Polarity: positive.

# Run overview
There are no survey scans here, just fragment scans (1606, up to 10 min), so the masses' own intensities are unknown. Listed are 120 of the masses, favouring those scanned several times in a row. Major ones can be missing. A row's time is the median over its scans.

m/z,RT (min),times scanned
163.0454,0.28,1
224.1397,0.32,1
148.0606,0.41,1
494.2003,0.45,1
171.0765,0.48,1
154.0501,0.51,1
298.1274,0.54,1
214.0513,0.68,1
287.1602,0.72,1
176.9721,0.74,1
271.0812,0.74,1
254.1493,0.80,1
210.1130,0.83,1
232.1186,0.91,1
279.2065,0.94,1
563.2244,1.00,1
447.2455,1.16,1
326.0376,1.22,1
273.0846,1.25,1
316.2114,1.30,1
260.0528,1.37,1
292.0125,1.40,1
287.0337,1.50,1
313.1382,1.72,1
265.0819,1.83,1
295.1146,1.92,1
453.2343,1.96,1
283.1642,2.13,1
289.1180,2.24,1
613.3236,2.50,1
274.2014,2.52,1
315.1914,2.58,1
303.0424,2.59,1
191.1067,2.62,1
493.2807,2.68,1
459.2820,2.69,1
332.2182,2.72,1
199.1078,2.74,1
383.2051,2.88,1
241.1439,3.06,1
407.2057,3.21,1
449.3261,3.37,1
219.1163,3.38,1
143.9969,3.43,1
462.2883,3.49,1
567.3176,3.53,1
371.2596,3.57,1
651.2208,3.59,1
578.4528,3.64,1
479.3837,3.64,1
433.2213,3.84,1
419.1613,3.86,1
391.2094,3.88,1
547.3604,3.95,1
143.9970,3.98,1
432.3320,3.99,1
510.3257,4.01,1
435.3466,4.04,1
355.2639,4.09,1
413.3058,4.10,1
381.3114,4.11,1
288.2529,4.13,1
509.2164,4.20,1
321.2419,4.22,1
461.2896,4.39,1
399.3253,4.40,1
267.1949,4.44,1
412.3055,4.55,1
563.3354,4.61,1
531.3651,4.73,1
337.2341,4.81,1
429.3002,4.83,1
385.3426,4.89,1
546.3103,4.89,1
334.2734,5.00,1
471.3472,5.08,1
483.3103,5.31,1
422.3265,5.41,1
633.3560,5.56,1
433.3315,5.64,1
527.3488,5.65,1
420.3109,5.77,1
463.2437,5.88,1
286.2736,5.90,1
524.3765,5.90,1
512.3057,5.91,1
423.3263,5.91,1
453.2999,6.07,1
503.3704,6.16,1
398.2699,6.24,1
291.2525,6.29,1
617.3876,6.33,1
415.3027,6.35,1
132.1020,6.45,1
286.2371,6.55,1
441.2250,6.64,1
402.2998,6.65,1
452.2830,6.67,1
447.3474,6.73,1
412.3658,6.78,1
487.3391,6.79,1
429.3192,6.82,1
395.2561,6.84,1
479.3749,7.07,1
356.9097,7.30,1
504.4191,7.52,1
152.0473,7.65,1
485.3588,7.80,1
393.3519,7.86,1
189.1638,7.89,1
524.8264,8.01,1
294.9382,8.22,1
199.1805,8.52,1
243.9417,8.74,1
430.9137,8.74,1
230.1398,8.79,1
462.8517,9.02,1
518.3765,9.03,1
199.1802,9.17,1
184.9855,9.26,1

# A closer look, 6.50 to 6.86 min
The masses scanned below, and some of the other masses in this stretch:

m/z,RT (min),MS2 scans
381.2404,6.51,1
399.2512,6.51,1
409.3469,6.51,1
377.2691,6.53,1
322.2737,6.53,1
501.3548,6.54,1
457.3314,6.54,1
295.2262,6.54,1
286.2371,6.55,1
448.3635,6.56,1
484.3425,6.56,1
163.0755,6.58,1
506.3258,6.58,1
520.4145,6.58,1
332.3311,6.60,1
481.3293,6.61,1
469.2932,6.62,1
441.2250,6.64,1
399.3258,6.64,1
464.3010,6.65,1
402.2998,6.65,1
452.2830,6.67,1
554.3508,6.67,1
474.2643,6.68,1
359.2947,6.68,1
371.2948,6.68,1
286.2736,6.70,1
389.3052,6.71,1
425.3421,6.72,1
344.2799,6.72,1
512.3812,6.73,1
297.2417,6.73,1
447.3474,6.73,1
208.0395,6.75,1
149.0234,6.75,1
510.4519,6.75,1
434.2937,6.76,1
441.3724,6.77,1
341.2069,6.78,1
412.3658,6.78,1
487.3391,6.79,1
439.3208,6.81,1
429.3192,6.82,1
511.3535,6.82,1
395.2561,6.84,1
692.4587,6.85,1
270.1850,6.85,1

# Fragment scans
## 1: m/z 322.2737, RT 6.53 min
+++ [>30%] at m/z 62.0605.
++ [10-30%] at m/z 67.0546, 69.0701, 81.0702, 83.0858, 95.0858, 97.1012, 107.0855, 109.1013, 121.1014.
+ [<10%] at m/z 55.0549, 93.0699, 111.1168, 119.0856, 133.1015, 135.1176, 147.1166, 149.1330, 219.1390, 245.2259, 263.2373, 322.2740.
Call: Level 3: NAE 18:3 | C20H35NO2 | [M+H]+.
Fragment ions:
m/z 55.0549 C4H7+
m/z 62.0605 C2H8NO+
m/z 67.0546 C5H7+
m/z 69.0701 C5H9+
m/z 81.0702 C6H9+
m/z 83.0858 C6H11+
m/z 93.0699 C7H9+
m/z 95.0858 C7H11+
m/z 97.1012 C7H13+
m/z 107.0855 C8H11+
m/z 109.1013 C8H13+
m/z 111.1168 C8H15+
m/z 119.0856 C9H11+
m/z 121.1014 C9H13+
m/z 133.1015 C10H13+
m/z 135.1176 C10H15+
m/z 147.1166 C11H15+
m/z 149.1330 C11H17+
m/z 245.2259 C18H29+ loss of C2H7NO2
m/z 263.2373 C18H31O+ loss of C2H5NO
m/z 322.2740 C20H36NO2+ precursor

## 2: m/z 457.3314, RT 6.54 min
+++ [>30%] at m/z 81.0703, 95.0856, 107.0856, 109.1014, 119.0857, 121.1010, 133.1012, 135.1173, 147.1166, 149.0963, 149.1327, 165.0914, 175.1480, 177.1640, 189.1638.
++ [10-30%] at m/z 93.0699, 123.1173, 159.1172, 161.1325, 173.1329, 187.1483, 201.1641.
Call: Ion formula C29H45O4+; adduct and structure open.
Fragment ions:
m/z 81.0703 C6H9+
m/z 93.0699 C7H9+
m/z 95.0856 C7H11+
m/z 107.0856 C8H11+
m/z 109.1014 C8H13+
m/z 119.0857 C9H11+
m/z 121.1010 C9H13+
m/z 123.1173 C9H15+
m/z 133.1012 C10H13+
m/z 135.1173 C10H15+
m/z 147.1166 C11H15+
m/z 149.0963 C10H13O+
m/z 149.1327 C11H17+
m/z 159.1172 C12H15+
m/z 161.1325 C12H17+
m/z 165.0914 C10H13O2+
m/z 173.1329 C13H17+
m/z 175.1480 C13H19+
m/z 177.1640 C13H21+
m/z 187.1483 C14H19+
m/z 189.1638 C14H21+
m/z 201.1641 C15H21+

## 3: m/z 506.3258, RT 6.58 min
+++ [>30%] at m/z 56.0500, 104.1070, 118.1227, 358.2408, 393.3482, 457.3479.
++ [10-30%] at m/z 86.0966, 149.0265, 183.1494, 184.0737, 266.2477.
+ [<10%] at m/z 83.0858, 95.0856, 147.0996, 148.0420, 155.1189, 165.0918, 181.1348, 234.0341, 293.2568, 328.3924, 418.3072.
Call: Fragments with one fitting formula: 155.1189 C8H15N2O+, 118.1227 C6H16NO+, 104.1070 C5H14NO+, 95.0856 C7H11+, 86.0966 C5H12N+, 83.0858 C6H11+, 56.0500 C3H6N+. Possible markers: 104.1070 (choline).

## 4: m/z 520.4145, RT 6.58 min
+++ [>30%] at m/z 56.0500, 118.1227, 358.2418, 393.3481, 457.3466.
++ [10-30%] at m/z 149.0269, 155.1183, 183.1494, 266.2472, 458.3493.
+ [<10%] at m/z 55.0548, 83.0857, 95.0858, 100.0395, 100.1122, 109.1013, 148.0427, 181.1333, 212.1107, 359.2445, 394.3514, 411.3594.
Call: Fragments with one fitting formula: 155.1183 C8H15N2O+, 118.1227 C6H16NO+, 100.1122 C6H14N+, 83.0857 C6H11+, 56.0500 C3H6N+.

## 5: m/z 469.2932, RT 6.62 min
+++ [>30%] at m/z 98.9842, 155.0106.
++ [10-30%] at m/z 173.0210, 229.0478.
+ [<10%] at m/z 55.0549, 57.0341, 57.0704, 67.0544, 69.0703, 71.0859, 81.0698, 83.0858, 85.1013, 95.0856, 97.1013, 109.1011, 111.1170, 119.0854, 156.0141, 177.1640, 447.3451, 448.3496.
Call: Lipid LPG O-16:1 (C22H45O8P, [M+H]+); chains and positions are not fixed.
Fragment ions:
m/z 57.0341 C3H5O+
m/z 57.0704 C4H9+
m/z 69.0703 C5H9+
m/z 71.0859 C5H11+
m/z 83.0858 C6H11+
m/z 95.0856 C7H11+
m/z 97.1013 C7H13+
m/z 98.9842 H4O4P+
m/z 155.0106 C3H8O5P+
m/z 173.0210 C3H10O6P+
m/z 229.0478 C6H14O7P+

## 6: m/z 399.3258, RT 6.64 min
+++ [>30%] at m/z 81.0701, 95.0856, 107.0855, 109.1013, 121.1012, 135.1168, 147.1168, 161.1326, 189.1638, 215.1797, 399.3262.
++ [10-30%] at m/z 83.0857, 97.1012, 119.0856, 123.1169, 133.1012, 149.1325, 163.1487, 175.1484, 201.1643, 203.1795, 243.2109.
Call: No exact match. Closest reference: ChenoDeoxyCholic acid, CC(CCC(=O)O)C1CCC2C3C(O)CC4CC(O)CCC4(C)C3CCC12C ([M+H-2H2O]+ 357.2788), shifted by +42.0470 (+C3H6). That gives C27H43O2+.
Fragment ions:
m/z 81.0701 C6H9+
m/z 83.0857 C6H11+
m/z 95.0856 C7H11+
m/z 97.1012 C7H13+
m/z 107.0855 C8H11+
m/z 109.1013 C8H13+
m/z 119.0856 C9H11+
m/z 121.1012 C9H13+
m/z 123.1169 C9H15+
m/z 133.1012 C10H13+
m/z 135.1168 C10H15+
m/z 147.1168 C11H15+
m/z 149.1325 C11H17+
m/z 161.1326 C12H17+
m/z 163.1487 C12H19+
m/z 175.1484 C13H19+
m/z 189.1638 C14H21+
m/z 201.1643 C15H21+
m/z 203.1795 C15H23+
m/z 215.1797 C16H23+
m/z 243.2109 C18H27+
m/z 399.3262 C27H43O2+ precursor

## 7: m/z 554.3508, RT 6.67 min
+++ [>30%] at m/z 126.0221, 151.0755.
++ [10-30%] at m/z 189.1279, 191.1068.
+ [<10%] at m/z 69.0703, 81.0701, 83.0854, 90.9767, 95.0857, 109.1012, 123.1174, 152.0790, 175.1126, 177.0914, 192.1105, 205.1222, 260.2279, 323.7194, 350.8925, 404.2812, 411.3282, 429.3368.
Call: C30H52NO6S+; most likely C30H51NO6S as [M+H]+. No structure assigned. Likely class: Prenol lipids.
Chance of each structure for C30H51NO6S [M+H]+:
Cc1c(O)cc2c(c1C)OC(C)(CCCC(C)CCCC(C)CCCC(C)C(=O)NCCS(=O)(=O)O)CC2 (in silico), p=20%
not listed, p=80%
Fragment ions:
m/z 95.0857 C7H11+
m/z 109.1012 C8H13+
m/z 126.0221 C2H8NO3S+
m/z 151.0755 C9H11O2+
m/z 175.1126 C12H15O+
m/z 189.1279 C13H17O+
m/z 191.1068 C12H15O2+
m/z 205.1222 C13H17O2+
m/z 429.3368 C28H45O3+

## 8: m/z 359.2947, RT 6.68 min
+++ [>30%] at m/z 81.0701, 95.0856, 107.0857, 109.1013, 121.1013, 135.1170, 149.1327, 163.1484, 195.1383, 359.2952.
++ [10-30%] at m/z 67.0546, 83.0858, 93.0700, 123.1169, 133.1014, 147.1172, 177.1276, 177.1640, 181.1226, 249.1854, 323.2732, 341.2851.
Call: Lithocholic acid, C24H40O3, [M+H-H2O]+, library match (level 2). SMILES CC(CCC(=O)O)C1CCC2C3CCC4CC(O)CCC4(C)C3CCC12C. Class: Lipids and lipid-like molecules > Steroids and steroid derivatives.
Fragment ions:
m/z 67.0546 C5H7+
m/z 81.0701 C6H9+
m/z 83.0858 C6H11+
m/z 93.0700 C7H9+
m/z 95.0856 C7H11+
m/z 107.0857 C8H11+
m/z 109.1013 C8H13+
m/z 121.1013 C9H13+
m/z 123.1169 C9H15+
m/z 133.1014 C10H13+
m/z 135.1170 C10H15+
m/z 147.1172 C11H15+
m/z 149.1327 C11H17+
m/z 163.1484 C12H19+
m/z 177.1276 C12H17O+
m/z 177.1640 C13H21+
m/z 181.1226 C11H17O2+
m/z 195.1383 C12H19O2+
m/z 249.1854 C16H25O2+
m/z 323.2732 C24H35+ loss of 2 H2O
m/z 341.2851 C24H37O+ loss of H2O
m/z 359.2952 C24H39O2+ precursor

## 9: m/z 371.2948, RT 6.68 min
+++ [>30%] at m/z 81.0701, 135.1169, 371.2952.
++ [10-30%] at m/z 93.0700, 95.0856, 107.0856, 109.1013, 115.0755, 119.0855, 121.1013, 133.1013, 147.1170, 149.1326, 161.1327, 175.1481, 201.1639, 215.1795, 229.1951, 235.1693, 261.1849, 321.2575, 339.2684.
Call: Ion formula C25H39O2+; adduct and structure open. Likely class: Steroids and steroid derivatives.
Fragment ions:
m/z 81.0701 C6H9+
m/z 93.0700 C7H9+
m/z 95.0856 C7H11+
m/z 107.0856 C8H11+
m/z 109.1013 C8H13+
m/z 115.0755 C6H11O2+
m/z 119.0855 C9H11+
m/z 121.1013 C9H13+
m/z 133.1013 C10H13+
m/z 135.1169 C10H15+
m/z 147.1170 C11H15+
m/z 149.1326 C11H17+
m/z 161.1327 C12H17+
m/z 175.1481 C13H19+
m/z 201.1639 C15H21+
m/z 215.1795 C16H23+
m/z 229.1951 C17H25+
m/z 235.1693 C15H23O2+
m/z 261.1849 C17H25O2+
m/z 321.2575 C24H33+
m/z 339.2684 C24H35O+ loss of CH4O
m/z 371.2952 C25H39O2+ precursor

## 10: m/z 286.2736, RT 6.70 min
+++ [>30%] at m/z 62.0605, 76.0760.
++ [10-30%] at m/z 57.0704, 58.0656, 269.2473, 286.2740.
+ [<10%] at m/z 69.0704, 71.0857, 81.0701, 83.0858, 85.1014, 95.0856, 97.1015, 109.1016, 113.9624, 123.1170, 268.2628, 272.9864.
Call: Level 3: NAE 15:0 | C17H35NO2 | [M+H]+. The spectrum gives chain length, not branching or attachment site.
Fragment ions:
m/z 57.0704 C4H9+
m/z 58.0656 C3H8N+
m/z 62.0605 C2H8NO+
m/z 71.0857 C5H11+
m/z 76.0760 C3H10NO+
m/z 85.1014 C6H13+
m/z 95.0856 C7H11+
m/z 269.2473 C17H33O2+ loss of NH3
m/z 286.2740 C17H36NO2+ precursor

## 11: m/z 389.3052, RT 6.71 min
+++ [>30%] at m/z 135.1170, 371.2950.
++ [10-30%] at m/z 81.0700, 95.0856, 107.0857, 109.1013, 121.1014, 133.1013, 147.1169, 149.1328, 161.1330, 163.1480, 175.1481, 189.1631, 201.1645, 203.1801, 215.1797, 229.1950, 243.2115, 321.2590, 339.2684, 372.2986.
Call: Ion formula C25H41O3+; adduct and structure open. Likely class: Steroids and steroid derivatives.
Chance of each structure for C25H42O4 [M+H-H2O]+:
Methyl Deoxycholate, COC(=O)CCC(C)C1CCC2C3CCC4CC(O)CCC4(C)C3CC(O)C12C, p=23%
COC1CCC2(C)C(CCC3C2CC(O)C2(C)C(C(C)CCC(=O)O)CCC32)C1, p=3%
not listed, p=74%
Fragment ions:
m/z 81.0700 C6H9+
m/z 95.0856 C7H11+
m/z 107.0857 C8H11+
m/z 109.1013 C8H13+
m/z 121.1014 C9H13+
m/z 133.1013 C10H13+
m/z 135.1170 C10H15+
m/z 147.1169 C11H15+
m/z 149.1328 C11H17+
m/z 161.1330 C12H17+
m/z 163.1480 C12H19+
m/z 175.1481 C13H19+
m/z 189.1631 C14H21+
m/z 201.1645 C15H21+
m/z 203.1801 C15H23+
m/z 215.1797 C16H23+
m/z 229.1950 C17H25+
m/z 243.2115 C18H27+
m/z 321.2590 C24H33+
m/z 339.2684 C24H35O+
m/z 371.2950 C25H39O2+ loss of H2O

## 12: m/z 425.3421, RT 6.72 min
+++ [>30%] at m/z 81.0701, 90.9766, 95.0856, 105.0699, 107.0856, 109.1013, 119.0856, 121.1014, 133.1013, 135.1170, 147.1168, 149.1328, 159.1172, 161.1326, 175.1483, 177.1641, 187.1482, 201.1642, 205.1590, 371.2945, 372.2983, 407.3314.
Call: Ion formula C29H45O2+; adduct and structure open.
Fragment ions:
m/z 81.0701 C6H9+
m/z 95.0856 C7H11+
m/z 105.0699 C8H9+
m/z 107.0856 C8H11+
m/z 109.1013 C8H13+
m/z 119.0856 C9H11+
m/z 121.1014 C9H13+
m/z 133.1013 C10H13+
m/z 135.1170 C10H15+
m/z 147.1168 C11H15+
m/z 149.1328 C11H17+
m/z 159.1172 C12H15+
m/z 161.1326 C12H17+
m/z 175.1483 C13H19+
m/z 177.1641 C13H21+
m/z 187.1482 C14H19+
m/z 201.1642 C15H21+
m/z 205.1590 C14H21O+
m/z 371.2945 C25H39O2+ loss of C4H6
m/z 407.3314 C29H43O+ loss of H2O

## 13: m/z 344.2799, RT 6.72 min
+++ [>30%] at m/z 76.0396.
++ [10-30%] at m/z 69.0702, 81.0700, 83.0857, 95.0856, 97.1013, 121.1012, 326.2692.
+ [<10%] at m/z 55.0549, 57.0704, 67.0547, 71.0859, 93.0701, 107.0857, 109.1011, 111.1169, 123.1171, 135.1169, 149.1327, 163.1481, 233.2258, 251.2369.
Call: Ion formula C19H38NO4+; adduct and structure open. Likely class: Carboxylic acids and derivatives.
Fragment ions:
m/z 55.0549 C4H7+
m/z 57.0704 C4H9+
m/z 69.0702 C5H9+
m/z 76.0396 C2H6NO2+
m/z 81.0700 C6H9+
m/z 83.0857 C6H11+
m/z 95.0856 C7H11+
m/z 97.1013 C7H13+
m/z 107.0857 C8H11+
m/z 109.1011 C8H13+
m/z 111.1169 C8H15+
m/z 121.1012 C9H13+
m/z 135.1169 C10H15+
m/z 149.1327 C11H17+
m/z 163.1481 C12H19+
m/z 233.2258 C17H29+
m/z 251.2369 C17H31O+ loss of C2H7NO3
m/z 326.2692 C19H36NO3+ loss of H2O

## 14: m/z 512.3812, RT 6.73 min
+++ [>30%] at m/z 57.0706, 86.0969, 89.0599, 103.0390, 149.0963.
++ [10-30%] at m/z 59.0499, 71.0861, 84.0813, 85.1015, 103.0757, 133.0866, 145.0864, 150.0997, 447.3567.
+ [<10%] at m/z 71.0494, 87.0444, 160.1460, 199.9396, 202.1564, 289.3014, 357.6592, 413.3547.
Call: Ion formula C25H54NO9+; adduct and structure open. Likely class: Carboxylic acids and derivatives.
Fragment ions:
m/z 57.0706 C4H9+
m/z 59.0499 C3H7O+
m/z 71.0494 C4H7O+
m/z 71.0861 C5H11+
m/z 85.1015 C6H13+
m/z 87.0444 C4H7O2+
m/z 89.0599 C4H9O2+
m/z 103.0390 C4H7O3+
m/z 103.0757 C5H11O2+
m/z 133.0866 C6H13O3+
m/z 145.0864 C7H13O3+
m/z 149.0963 C10H13O+

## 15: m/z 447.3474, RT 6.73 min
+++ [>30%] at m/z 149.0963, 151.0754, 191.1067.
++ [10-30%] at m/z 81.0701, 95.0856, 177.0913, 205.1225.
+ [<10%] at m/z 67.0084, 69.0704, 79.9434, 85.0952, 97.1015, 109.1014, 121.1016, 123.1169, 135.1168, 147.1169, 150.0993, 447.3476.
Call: Ion formula C28H47O4+; adduct and structure open. Likely class: Prenol lipids.
Chance of each structure for C28H46O4 [M+H]+:
13'-Carboxy-gamma-tocopherol, Cc1c(O)cc2c(c1C)OC(C)(CCCC(C)CCCC(C)CCCC(C)C(=O)O)CC2, p=45%
COc1cc(C)c2c(c1)CCC(C)(CCCC(C)CCCC(C)CCCC(C)C(=O)O)O2, p=5%
not listed, p=50%
Fragment ions:
m/z 81.0701 C6H9+
m/z 95.0856 C7H11+
m/z 109.1014 C8H13+
m/z 121.1016 C9H13+
m/z 123.1169 C9H15+
m/z 135.1168 C10H15+
m/z 149.0963 C10H13O+
m/z 151.0754 C9H11O2+
m/z 177.0913 C11H13O2+
m/z 191.1067 C12H15O2+
m/z 205.1225 C13H17O2+
m/z 447.3476 C28H47O4+ precursor

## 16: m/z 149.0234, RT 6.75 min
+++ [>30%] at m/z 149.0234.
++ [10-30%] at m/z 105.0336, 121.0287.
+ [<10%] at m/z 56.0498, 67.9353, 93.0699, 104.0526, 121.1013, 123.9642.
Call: Ion formula C8H5O3+; adduct and structure open.
Fragment ions:
m/z 105.0336 C7H5O+ loss of CO2
m/z 121.0287 C7H5O2+ loss of CO
m/z 149.0234 C8H5O3+ precursor

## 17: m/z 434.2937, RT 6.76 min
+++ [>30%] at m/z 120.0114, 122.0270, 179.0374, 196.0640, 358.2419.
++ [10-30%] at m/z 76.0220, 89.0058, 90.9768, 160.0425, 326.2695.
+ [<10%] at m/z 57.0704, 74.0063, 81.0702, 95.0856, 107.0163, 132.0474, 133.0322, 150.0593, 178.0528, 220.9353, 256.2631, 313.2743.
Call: C22H44NO5S+; most likely C22H43NO5S as [M+H]+. No structure assigned. Likely class: Carboxylic acids and derivatives.
Chance of each structure for C22H43NO5S [M+H]+:
CCCCCCCCCCCCCCCC(=O)NC(CSCC(O)CO)C(=O)O, p=50%
CCCCCCCCCCCCCCCC(=O)NC(CSC(CO)CO)C(=O)O, p=9%
not listed, p=41%
Fragment ions:
m/z 57.0704 C4H9+
m/z 76.0220 C2H6NS+
m/z 81.0702 C6H9+
m/z 89.0058 C3H5OS+
m/z 95.0856 C7H11+
m/z 107.0163 C3H7O2S+
m/z 120.0114 C3H6NO2S+
m/z 122.0270 C3H8NO2S+
m/z 132.0474 C5H10NOS+
m/z 150.0593 C5H12NO2S+
m/z 160.0425 C6H10NO2S+
m/z 179.0374 C6H11O4S+
m/z 196.0640 C6H14NO4S+
m/z 313.2743 C19H37O3+
m/z 326.2695 C19H36NO3+
m/z 358.2419 C19H36NO3S+ loss of C3H8O2

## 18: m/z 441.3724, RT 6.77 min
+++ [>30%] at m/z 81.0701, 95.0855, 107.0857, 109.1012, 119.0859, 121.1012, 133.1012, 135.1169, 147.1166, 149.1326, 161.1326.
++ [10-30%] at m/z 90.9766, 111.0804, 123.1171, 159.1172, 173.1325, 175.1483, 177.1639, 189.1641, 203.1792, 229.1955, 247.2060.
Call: C30H49O2+; most likely C30H48O2 as [M+H]+. No structure assigned. Likely class: Prenol lipids.
Chance of each structure:
Soyaspongenol C, CC1(C)C=CC2(C)CCC3(C)C(=CCC4C5(C)CCC(O)C(C)(CO)C5CCC43C)C2C1 as [M+H]+, p=29%
soyasapogenol B, CC1(C)CC(O)C2(C)CCC3(C)C(=CCC4C5(C)CCC(O)C(C)(CO)C5CCC43C)C2C1 as [M+H-H2O]+, p=8%
CC1C(=O)CCC2C1(C)CCC1C2(C)CCC2(C)C3CC(C)(CO)CCC3(CO)CCC12C as [M+H-H2O]+, p=3%
not listed, p=60%
Fragment ions:
m/z 81.0701 C6H9+
m/z 95.0855 C7H11+
m/z 107.0857 C8H11+
m/z 109.1012 C8H13+
m/z 111.0804 C7H11O+
m/z 119.0859 C9H11+
m/z 121.1012 C9H13+
m/z 123.1171 C9H15+
m/z 133.1012 C10H13+
m/z 135.1169 C10H15+
m/z 147.1166 C11H15+
m/z 149.1326 C11H17+
m/z 159.1172 C12H15+
m/z 161.1326 C12H17+
m/z 173.1325 C13H17+
m/z 175.1483 C13H19+
m/z 177.1639 C13H21+
m/z 189.1641 C14H21+
m/z 203.1792 C15H23+
m/z 229.1955 C17H25+
m/z 247.2060 C17H27O+

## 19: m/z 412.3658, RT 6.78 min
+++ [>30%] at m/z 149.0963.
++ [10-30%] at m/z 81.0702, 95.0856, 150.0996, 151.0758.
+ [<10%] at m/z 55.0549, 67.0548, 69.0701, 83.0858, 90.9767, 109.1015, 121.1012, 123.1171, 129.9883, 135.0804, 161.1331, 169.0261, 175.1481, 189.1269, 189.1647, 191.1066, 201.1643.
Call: Fragments with one fitting formula: 149.0963 C10H13O+, 123.1171 C9H15+, 95.0856 C7H11+, 83.0858 C6H11+, 81.0702 C6H9+, 69.0701 C5H9+.

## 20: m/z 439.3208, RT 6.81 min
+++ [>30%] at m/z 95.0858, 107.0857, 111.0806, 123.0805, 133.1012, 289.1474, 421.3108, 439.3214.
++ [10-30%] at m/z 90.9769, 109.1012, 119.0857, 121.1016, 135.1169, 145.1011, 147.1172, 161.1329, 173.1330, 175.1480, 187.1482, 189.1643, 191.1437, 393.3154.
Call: Ion formula C29H43O3+; adduct and structure open.
Fragment ions:
m/z 95.0858 C7H11+
m/z 107.0857 C8H11+
m/z 109.1012 C8H13+
m/z 111.0806 C7H11O+
m/z 119.0857 C9H11+
m/z 121.1016 C9H13+
m/z 123.0805 C8H11O+
m/z 133.1012 C10H13+
m/z 135.1169 C10H15+
m/z 145.1011 C11H13+
m/z 147.1172 C11H15+
m/z 161.1329 C12H17+
m/z 173.1330 C13H17+
m/z 175.1480 C13H19+
m/z 187.1482 C14H19+
m/z 189.1643 C14H21+
m/z 191.1437 C13H19O+
m/z 393.3154 C28H41O+ loss of CH2O2
m/z 421.3108 C29H41O2+ loss of H2O
m/z 439.3214 C29H43O3+ precursor

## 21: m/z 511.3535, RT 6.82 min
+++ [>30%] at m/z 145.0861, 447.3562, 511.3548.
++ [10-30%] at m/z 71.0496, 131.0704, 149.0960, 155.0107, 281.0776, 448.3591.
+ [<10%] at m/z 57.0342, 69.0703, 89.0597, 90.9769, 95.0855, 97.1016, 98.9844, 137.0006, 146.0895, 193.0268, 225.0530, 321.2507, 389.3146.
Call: Fragments with one fitting formula: 71.0496 C4H7O+, 57.0342 C3H5O+.

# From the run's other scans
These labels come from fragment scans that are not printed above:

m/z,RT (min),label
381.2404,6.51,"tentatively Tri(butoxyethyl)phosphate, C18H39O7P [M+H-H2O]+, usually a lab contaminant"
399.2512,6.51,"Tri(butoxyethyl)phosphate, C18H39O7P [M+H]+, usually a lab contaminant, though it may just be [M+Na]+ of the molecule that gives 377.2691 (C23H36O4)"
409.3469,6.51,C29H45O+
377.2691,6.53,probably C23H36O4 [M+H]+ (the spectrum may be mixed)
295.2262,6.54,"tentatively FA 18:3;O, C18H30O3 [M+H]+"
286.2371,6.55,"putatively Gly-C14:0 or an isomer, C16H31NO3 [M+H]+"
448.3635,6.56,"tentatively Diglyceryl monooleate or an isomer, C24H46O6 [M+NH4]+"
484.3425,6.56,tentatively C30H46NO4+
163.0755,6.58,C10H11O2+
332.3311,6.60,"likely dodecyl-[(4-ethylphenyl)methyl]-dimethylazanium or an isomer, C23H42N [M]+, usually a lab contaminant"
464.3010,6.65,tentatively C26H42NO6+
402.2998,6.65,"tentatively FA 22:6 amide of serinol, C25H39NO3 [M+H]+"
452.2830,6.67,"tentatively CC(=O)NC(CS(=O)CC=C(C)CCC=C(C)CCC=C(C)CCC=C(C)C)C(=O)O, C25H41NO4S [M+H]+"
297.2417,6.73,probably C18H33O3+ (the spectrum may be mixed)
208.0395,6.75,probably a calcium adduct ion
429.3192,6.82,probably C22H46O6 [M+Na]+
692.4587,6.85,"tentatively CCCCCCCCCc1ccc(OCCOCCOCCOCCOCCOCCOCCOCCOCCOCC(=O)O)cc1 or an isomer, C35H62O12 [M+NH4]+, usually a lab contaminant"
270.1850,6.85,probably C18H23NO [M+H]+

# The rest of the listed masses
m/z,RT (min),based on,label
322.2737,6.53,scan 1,"NAE 18:3, C20H35NO2 [M+H]+"
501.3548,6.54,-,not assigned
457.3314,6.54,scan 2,C29H45O4+
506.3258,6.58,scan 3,not assigned
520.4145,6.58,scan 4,not assigned
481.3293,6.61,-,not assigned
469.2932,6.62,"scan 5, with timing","LPG O-16:1, C22H45O8P [M+H]+, though it may just be [M+K]+ of the molecule that gives 448.3635 (tentatively Diglyceryl monooleate or an isomer)"
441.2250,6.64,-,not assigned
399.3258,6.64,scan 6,C27H43O2+
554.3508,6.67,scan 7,probably C30H51NO6S [M+H]+
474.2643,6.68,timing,probably [M+Na]+ of the molecule that gives 452.2830 (C25H41NO4S)
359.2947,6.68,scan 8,"putatively Lithocholic acid, C24H40O3 [M+H-H2O]+"
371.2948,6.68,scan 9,C25H39O2+
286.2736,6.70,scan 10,"NAE 15:0, C17H35NO2 [M+H]+"
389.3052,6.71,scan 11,C25H41O3+
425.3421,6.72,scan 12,C29H45O2+
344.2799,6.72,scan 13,C19H38NO4+
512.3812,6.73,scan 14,C25H54NO9+
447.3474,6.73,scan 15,C28H47O4+
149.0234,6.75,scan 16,C8H5O3+
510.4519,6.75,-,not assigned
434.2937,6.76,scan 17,probably C22H43NO5S [M+H]+
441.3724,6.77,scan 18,probably C30H48O2 [M+H]+
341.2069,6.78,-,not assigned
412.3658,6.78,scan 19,not assigned
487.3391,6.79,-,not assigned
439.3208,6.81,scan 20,C29H43O3+
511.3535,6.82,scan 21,not assigned
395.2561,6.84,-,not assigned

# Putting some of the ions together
- At 6.67 min, 2 masses probably come from one molecule, tentatively CC(=O)NC(CS(=O)CC=C(C)CCC=C(C)CCC=C(C)CCC=C(C)C)C(=O)O (C25H41NO4S): 452.2830 [M+H]+ and 474.2643 [M+Na]+.